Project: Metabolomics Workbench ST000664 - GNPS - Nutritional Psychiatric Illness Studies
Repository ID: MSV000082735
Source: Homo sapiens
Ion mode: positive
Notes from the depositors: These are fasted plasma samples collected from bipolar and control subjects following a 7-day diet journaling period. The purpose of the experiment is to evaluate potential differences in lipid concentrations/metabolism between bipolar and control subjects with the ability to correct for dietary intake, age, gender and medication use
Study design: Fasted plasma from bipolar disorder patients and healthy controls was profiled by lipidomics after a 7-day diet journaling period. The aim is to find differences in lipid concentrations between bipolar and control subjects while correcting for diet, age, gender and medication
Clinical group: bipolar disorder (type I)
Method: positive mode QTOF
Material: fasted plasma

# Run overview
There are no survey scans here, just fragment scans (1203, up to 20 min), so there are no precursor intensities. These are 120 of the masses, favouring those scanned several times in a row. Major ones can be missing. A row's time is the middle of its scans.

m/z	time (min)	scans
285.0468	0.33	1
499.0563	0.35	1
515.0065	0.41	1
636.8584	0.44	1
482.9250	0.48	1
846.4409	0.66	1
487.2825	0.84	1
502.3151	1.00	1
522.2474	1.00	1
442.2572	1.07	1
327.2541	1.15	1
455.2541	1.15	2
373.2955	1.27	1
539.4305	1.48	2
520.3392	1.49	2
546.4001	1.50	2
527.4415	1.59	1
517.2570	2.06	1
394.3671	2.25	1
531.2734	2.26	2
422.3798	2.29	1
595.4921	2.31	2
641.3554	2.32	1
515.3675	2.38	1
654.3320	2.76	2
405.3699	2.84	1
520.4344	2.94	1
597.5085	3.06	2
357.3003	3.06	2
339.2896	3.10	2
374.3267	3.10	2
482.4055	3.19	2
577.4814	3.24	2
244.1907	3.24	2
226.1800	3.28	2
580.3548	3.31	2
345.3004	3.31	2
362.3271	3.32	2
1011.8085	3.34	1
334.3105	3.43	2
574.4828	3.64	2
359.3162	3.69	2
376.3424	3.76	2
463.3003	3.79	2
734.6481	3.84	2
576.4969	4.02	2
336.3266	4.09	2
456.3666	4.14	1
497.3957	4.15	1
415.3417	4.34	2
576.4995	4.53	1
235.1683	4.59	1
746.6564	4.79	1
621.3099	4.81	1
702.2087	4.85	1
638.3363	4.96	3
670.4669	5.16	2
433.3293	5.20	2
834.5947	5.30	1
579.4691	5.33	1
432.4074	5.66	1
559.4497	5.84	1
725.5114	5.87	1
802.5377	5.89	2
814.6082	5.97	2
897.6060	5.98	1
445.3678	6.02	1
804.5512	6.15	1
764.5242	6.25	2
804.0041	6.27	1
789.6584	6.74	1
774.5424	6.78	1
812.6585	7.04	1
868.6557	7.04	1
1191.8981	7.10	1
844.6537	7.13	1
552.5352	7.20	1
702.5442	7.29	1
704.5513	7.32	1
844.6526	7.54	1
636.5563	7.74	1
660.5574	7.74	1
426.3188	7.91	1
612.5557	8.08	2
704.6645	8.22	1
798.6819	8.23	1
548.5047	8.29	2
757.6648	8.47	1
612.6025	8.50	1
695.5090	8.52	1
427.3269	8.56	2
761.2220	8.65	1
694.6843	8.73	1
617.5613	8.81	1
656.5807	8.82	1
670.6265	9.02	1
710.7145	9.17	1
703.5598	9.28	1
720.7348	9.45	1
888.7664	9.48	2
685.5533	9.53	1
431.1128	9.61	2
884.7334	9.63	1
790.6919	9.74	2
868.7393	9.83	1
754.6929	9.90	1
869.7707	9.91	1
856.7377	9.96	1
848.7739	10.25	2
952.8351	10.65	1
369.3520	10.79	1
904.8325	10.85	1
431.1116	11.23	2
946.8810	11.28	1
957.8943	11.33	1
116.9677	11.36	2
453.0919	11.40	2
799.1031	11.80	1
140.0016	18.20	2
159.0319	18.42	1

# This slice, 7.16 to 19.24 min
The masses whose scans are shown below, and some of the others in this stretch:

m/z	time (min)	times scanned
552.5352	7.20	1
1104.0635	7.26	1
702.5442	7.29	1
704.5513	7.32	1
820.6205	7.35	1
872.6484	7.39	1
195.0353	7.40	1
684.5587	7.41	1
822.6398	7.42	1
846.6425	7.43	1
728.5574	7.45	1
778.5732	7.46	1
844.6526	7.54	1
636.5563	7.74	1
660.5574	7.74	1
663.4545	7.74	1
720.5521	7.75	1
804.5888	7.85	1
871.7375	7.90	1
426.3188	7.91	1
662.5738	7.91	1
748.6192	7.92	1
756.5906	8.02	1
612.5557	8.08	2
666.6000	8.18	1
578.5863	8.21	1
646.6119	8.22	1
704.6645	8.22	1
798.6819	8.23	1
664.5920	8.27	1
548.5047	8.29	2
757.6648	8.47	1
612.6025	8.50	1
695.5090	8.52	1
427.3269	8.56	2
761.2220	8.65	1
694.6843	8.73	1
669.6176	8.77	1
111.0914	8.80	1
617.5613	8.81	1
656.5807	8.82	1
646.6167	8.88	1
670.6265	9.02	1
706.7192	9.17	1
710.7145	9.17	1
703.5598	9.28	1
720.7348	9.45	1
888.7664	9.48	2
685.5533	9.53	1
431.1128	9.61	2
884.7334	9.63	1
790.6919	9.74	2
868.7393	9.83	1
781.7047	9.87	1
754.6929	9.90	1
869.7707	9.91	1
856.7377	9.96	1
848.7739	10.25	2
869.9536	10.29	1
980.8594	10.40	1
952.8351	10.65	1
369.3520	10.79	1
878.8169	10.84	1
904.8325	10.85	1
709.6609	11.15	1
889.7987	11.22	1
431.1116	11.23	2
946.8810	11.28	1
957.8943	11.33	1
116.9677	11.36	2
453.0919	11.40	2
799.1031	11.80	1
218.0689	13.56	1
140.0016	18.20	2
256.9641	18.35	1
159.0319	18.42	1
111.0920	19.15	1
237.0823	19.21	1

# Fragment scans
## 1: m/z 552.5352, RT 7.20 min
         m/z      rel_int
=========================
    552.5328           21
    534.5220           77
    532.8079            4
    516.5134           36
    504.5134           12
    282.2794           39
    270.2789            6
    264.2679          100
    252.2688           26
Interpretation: [M+H]+ of Cer 18:1;O2/17:0, C35H69NO3 (rule-based lipid annotation).
Peak formulas, by exact mass:
m/z 252.2688 C17H34N+
m/z 264.2679 C18H34N+
m/z 270.2789 C17H36NO+
m/z 282.2794 C18H36NO+
m/z 504.5134 C34H66NO+ loss of CH4O2
m/z 516.5134 C35H66NO+ loss of 2 H2O
m/z 552.5328 C35H70NO3+ (precursor)

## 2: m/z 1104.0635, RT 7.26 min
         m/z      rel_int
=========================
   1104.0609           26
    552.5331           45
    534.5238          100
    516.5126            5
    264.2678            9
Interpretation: Comes out with scan 1, and together they fit one molecule, C35H69NO3, as [M+H]+ there and [2M+H]+ here. So this ion is probably C70H139N2O6+.

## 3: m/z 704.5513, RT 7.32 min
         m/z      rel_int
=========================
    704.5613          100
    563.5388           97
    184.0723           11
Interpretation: Best ion formula, uncertain: C39H77NO7P+. The selected precursor is its M+2 isotope peak. (p = 0.52)

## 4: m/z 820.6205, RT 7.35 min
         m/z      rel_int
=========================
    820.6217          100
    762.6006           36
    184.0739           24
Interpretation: Best ion formula, uncertain: C48H87NO7P+. A better scan would help confirm this.

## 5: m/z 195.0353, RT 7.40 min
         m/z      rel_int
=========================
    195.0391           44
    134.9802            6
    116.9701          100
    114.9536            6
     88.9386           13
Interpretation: Likely inorganic or metal-containing ion. (p = 0.80)

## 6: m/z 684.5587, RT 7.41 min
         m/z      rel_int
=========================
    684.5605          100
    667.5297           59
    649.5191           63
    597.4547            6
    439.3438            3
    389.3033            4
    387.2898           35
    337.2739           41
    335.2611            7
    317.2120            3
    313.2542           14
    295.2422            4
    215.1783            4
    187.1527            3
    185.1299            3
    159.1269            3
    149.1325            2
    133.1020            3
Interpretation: diacylglycerol; DG 18:2_22:5; C43H70O5; [M+NH4]+.
Peak formulas, by exact mass:
m/z 133.1020 C10H13+
m/z 295.2422 C22H31+
m/z 313.2542 C22H33O+
m/z 335.2611 C24H33N+•
m/z 337.2739 C21H37O3+
m/z 387.2898 C25H39O3+
m/z 439.3438 C26H47O5+
m/z 597.4547 C38H61O5+ loss of C5H13N
m/z 649.5191 C43H69O4+ loss of H2O + NH3
m/z 667.5297 C43H71O5+ loss of NH3
m/z 684.5605 C43H74NO5+ (precursor)

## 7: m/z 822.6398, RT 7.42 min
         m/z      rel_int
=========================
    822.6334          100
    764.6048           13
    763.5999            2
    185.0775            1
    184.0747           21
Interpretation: Probably PC O-40:5, C48H88NO7P, as [M+H]+. (p = 0.78).
Peak formulas, by exact mass:
m/z 184.0747 C5H15NO4P+
m/z 763.5999 C46H84O6P+ loss of C2H5NO
m/z 764.6048 C46H85O6P+•
m/z 822.6334 C48H89NO7P+ (precursor)

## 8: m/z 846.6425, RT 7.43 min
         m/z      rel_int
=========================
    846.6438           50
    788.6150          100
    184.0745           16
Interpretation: Best ion formula, uncertain: C50H89NO7P+. A better scan would help confirm this.

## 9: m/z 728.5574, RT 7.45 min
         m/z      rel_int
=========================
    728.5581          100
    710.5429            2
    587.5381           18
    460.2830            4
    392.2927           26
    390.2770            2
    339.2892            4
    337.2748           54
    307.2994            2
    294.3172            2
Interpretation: A weak lead: PE O-36:3, C41H78NO7P, [M+H]+. (p = 0.52).
Peak formulas, by exact mass:
m/z 307.2994 C21H39O+
m/z 337.2748 C21H37O3+
m/z 339.2892 C21H39O3+
m/z 390.2770 C20H41NO4P+
m/z 392.2927 C20H43NO4P+
m/z 460.2830 C23H43NO6P+
m/z 587.5381 C39H71O3+
m/z 728.5581 C41H79NO7P+ (precursor)

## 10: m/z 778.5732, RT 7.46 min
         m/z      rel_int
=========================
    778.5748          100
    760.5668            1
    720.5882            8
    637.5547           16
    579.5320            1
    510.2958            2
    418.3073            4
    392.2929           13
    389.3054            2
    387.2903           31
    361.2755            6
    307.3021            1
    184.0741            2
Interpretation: A weak lead: PE O-40:6, C45H80NO7P, [M+H]+. (p = 0.55).
Peak formulas, by exact mass:
m/z 184.0741 C5H15NO4P+
m/z 361.2755 C23H37O3+
m/z 387.2903 C25H39O3+
m/z 389.3054 C25H41O3+
m/z 392.2929 C20H43NO4P+
m/z 418.3073 C22H45NO4P+
m/z 510.2958 C27H45NO6P+
m/z 760.5668 C45H79NO6P+ loss of H2O
m/z 778.5748 C45H81NO7P+ (precursor)

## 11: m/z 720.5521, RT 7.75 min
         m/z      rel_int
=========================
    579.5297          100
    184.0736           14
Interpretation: Ion formula C39H79NO8P+; adduct and structure open. (p = 1.00). Likely class: Glycerophospholipids.
Peak formulas, by exact mass:
m/z 184.0736 C5H15NO4P+

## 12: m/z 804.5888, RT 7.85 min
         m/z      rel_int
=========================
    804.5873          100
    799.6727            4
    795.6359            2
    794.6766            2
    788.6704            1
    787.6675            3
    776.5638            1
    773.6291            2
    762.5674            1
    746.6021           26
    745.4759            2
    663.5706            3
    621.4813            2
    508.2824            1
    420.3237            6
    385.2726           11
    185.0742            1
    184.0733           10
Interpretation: Ion formula C47H83NO7P+; adduct and structure open. (p = 0.99). Likely class: Glycerophospholipids.
Peak formulas, by exact mass:
m/z 184.0733 C5H15NO4P+
m/z 420.3237 C22H47NO4P+
m/z 508.2824 C27H43NO6P+
m/z 746.6021 C46H83O5P+•
m/z 776.5638 C45H79NO7P+ loss of C2H4
m/z 804.5873 C47H83NO7P+ (precursor)

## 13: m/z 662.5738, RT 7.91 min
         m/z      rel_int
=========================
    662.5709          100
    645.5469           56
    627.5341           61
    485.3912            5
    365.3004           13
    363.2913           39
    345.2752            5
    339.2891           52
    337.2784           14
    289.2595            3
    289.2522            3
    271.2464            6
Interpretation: Ion formula C41H76NO5+; adduct and structure open. (p = 0.99). Likely class: Glycerolipids.
Peak formulas, by exact mass:
m/z 289.2522 C20H33O+
m/z 337.2784 C24H35N+•
m/z 339.2891 C21H39O3+
m/z 363.2913 C23H39O3+
m/z 627.5341 C41H71O4+ loss of H2O + NH3
m/z 645.5469 C41H73O5+ loss of NH3
m/z 662.5709 C41H76NO5+ (precursor)

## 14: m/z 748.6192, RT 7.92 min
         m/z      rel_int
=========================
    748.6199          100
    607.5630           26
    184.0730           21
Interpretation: Level 3: PC O-34:0 | C42H86NO7P | [M+H]+.
Peak formulas, by exact mass:
m/z 184.0730 C5H15NO4P+
m/z 748.6199 C42H87NO7P+ (precursor)

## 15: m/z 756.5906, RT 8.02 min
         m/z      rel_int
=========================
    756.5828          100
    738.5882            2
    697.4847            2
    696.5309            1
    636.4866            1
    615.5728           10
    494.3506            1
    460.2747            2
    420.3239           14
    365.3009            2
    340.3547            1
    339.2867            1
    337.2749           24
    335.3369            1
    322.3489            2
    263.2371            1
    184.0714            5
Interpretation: The ion is best explained as C43H83NO7P+.
Peak formulas, by exact mass:
m/z 263.2371 C18H31O+
m/z 322.3489 C22H44N+
m/z 337.2749 C21H37O3+
m/z 420.3239 C22H47NO4P+
m/z 615.5728 C41H75O3+

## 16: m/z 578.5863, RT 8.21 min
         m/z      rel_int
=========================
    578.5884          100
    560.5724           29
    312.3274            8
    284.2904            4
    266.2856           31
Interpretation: Best ion formula, uncertain: C38H76NO2+. The call may need more than this one scan. (p = 0.64).
Structure candidates for C38H75NO2 [M+H]+, most likely first:
N-[(E,2S,3R)-3-hydroxyoctadec-4-en-2-yl]icosanamide, CCCCCCCCCCCCCC=CC(O)C(C)NC(=O)CCCCCCCCCCCCCCCCCCC, p=21%
N-[(E,2R)-1-hydroxyoctadec-4-en-2-yl]icosanamide, CCCCCCCCCCCCCC=CCC(CO)NC(=O)CCCCCCCCCCCCCCCCCCC, p=3%
not listed, p=76%
Peak formulas, by exact mass:
m/z 266.2856 C18H36N+
m/z 312.3274 C20H42NO+
m/z 578.5884 C38H76NO2+ (precursor)

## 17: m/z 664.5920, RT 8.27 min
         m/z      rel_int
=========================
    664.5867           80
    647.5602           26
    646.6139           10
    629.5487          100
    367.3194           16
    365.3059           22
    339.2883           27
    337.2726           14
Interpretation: Likely formula C41H74O5 ([M+NH4]+, ion C41H78NO5+). (p = 0.98). Likely class: Glycerolipids.
Peak formulas, by exact mass:
m/z 337.2726 C21H37O3+
m/z 339.2883 C21H39O3+
m/z 365.3059 C23H41O3+
m/z 367.3194 C23H43O3+
m/z 629.5487 C41H73O4+ loss of H2O + NH3
m/z 647.5602 C41H75O5+ loss of NH3
m/z 664.5867 C41H78NO5+ (precursor)

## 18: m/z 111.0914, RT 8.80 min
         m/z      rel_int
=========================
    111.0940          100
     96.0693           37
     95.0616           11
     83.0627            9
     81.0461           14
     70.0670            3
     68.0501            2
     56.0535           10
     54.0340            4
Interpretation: Putatively 2-Ethyl-4-methyl-1H-imidazole (C6H10N2, [M+H]+): CCc1nc(C)c[nH]1. Belongs to Organoheterocyclic compounds / Azoles.
Peak formulas, by exact mass:
m/z 95.0616 C5H7N2+ loss of CH4

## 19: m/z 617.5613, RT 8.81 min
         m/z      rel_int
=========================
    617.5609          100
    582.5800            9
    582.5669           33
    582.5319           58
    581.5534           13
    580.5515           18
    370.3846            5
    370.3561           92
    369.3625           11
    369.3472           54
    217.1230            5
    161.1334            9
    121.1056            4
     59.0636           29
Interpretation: Best ion formula, uncertain: C39H73N2O3+. This ion alone may not settle the call. (p = 0.69).
Peak formulas, by exact mass:
m/z 161.1334 C12H17+
m/z 217.1230 C14H17O2+
m/z 369.3472 C22H45N2O2+
m/z 617.5609 C39H73N2O3+ (precursor)

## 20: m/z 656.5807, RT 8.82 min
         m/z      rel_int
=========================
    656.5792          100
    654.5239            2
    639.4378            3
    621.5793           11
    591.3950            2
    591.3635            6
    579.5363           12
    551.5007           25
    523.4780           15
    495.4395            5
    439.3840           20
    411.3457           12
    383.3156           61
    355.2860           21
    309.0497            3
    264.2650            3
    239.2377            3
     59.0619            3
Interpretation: Ion formula C39H78NO6+; adduct and structure open. (p = 0.99). Likely class: Glycerolipids.
Peak formulas, by exact mass:
m/z 239.2377 C16H31O+
m/z 355.2860 C21H39O4+
m/z 383.3156 C23H43O4+
m/z 411.3457 C25H47O4+
m/z 495.4395 C31H59O4+
m/z 523.4780 C36H61NO+•
m/z 579.5363 C37H71O4+ loss of C2H7NO2
m/z 656.5792 C39H78NO6+ (precursor)

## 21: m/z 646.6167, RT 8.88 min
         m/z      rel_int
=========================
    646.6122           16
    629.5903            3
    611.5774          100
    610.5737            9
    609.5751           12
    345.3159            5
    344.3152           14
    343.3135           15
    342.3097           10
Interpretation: Formula candidates: C42H80NO3+ 0.25. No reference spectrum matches.

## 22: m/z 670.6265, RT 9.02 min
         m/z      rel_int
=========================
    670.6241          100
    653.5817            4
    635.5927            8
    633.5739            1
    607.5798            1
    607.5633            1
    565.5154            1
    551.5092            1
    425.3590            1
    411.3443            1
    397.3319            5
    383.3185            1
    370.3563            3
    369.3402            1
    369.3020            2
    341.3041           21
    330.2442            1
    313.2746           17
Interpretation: Best ion formula, uncertain: C41H82NO5+.

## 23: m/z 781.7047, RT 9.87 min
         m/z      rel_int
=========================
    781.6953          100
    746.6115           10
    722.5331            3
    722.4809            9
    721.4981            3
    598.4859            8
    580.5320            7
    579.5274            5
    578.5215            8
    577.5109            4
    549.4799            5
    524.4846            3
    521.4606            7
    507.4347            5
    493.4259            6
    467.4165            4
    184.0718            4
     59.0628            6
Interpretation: No confident formula. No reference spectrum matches.

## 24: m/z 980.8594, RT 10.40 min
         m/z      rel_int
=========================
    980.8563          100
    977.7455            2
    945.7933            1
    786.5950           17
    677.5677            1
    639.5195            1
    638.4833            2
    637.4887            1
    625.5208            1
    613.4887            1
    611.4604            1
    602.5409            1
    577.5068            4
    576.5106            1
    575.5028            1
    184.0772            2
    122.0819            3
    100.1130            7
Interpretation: Fragments with one fitting formula: 122.0819 C4H12NO3+, 100.1130 C6H14N+. No confident formula. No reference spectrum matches.

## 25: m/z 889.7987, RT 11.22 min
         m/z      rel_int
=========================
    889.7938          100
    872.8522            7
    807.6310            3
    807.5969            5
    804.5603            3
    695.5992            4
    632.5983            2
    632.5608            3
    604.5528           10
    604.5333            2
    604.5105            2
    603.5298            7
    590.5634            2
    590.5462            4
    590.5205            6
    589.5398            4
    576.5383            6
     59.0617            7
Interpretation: Best ion formula, uncertain: C55H105N2O6+. This ion alone may not settle the call. (p = 0.71).
Peak formulas, by exact mass:
m/z 576.5383 C37H70NO3+
m/z 589.5398 C35H73O6+
m/z 603.5298 C34H71N2O6+
m/z 604.5105 C38H68O5+•
m/z 604.5528 C35H74NO6+
m/z 632.5608 C40H74NO4+
m/z 632.5983 C41H78NO3+
m/z 695.5992 C41H79N2O6+
m/z 889.7938 C55H105N2O6+ (precursor)

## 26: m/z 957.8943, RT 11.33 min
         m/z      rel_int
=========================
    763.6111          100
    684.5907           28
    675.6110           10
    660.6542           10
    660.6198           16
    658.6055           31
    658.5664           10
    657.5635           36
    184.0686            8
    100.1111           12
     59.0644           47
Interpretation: Best ion formula, uncertain: C61H117N2O5+. This ion alone may not settle the call.

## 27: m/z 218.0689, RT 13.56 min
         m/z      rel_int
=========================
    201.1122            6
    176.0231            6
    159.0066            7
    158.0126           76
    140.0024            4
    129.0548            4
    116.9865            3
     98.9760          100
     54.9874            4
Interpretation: Probably not a sample metabolite as such: calcium adduct ion, CaC7H16NO4+. (p = 0.62)

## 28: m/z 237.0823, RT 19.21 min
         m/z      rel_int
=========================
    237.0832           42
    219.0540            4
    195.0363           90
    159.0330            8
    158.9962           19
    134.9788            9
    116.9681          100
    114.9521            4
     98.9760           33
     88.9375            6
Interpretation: Likely inorganic or metal-containing ion. (p = 0.93)

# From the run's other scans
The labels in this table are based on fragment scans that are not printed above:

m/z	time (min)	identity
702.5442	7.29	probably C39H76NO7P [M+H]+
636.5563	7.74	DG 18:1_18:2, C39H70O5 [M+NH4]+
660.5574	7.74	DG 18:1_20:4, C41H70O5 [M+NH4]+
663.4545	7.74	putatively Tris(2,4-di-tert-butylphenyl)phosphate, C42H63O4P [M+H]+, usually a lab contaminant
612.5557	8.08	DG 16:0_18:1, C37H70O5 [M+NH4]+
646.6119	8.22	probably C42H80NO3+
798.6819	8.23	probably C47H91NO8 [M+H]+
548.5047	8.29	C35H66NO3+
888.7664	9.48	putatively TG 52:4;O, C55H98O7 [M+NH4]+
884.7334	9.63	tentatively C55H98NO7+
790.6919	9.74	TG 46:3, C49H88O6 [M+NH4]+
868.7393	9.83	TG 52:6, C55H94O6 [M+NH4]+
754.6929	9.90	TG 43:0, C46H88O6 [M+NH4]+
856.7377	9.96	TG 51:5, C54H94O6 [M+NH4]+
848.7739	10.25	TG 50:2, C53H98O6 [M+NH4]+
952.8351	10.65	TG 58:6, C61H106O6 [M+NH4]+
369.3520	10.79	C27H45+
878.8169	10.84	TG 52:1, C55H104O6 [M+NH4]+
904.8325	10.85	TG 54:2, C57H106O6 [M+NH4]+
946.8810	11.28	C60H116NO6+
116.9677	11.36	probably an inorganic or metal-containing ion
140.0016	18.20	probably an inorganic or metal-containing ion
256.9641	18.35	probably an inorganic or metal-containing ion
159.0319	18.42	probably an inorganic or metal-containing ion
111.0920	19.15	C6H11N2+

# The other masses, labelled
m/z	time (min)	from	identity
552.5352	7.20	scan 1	Cer 18:1;O2/17:0, C35H69NO3 [M+H]+
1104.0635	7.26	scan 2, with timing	probably [2M+H]+ of the molecule that gives 552.5352 (Cer 18:1;O2/17:0)
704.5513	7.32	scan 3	perhaps an isotope peak of C39H77NO7P+
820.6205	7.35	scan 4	tentatively C48H87NO7P+
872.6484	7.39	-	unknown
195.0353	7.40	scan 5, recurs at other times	probably an inorganic or metal-containing ion (perhaps background, or a peak's tail)
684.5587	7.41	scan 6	DG 18:2_22:5, C43H70O5 [M+NH4]+
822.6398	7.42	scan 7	likely PC O-40:5, C48H88NO7P [M+H]+
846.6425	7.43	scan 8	tentatively C50H89NO7P+
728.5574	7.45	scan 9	tentatively PE O-36:3, C41H78NO7P [M+H]+
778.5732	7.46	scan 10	tentatively PE O-40:6, C45H80NO7P [M+H]+
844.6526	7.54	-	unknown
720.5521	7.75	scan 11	C39H79NO8P+
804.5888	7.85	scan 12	C47H83NO7P+
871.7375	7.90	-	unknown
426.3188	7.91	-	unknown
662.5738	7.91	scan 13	C41H76NO5+
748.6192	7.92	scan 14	PC O-34:0, C42H86NO7P [M+H]+
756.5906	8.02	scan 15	C43H83NO7P+
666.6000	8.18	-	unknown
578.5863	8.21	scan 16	tentatively C38H76NO2+
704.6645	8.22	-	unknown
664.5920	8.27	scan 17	probably C41H74O5 [M+NH4]+
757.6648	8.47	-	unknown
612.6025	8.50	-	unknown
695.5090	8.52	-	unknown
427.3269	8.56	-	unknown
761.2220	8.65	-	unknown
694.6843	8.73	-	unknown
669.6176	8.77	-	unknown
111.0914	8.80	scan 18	putatively 2-Ethyl-4-methyl-1H-imidazole, C6H10N2 [M+H]+
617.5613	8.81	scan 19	tentatively C39H73N2O3+
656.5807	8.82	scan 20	C39H78NO6+
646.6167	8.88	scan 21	unknown
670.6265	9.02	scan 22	perhaps an isotope peak of C41H82NO5+
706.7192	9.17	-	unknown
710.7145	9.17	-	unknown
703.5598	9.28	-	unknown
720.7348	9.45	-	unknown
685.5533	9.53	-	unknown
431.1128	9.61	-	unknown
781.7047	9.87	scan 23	unknown
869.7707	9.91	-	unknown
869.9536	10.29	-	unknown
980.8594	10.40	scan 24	unknown
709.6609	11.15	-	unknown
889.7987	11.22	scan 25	tentatively C55H105N2O6+
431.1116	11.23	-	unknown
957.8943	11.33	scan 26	tentatively C61H117N2O5+
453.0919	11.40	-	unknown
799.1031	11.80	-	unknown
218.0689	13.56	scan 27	probably a calcium adduct ion
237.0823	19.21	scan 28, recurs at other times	probably an inorganic or metal-containing ion (perhaps background, or a peak's tail)

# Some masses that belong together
- At 7.20 min, 2 masses probably come from one molecule, Cer 18:1;O2/17:0 (C35H69NO3): 552.5352 [M+H]+ and 1104.0635 [2M+H]+.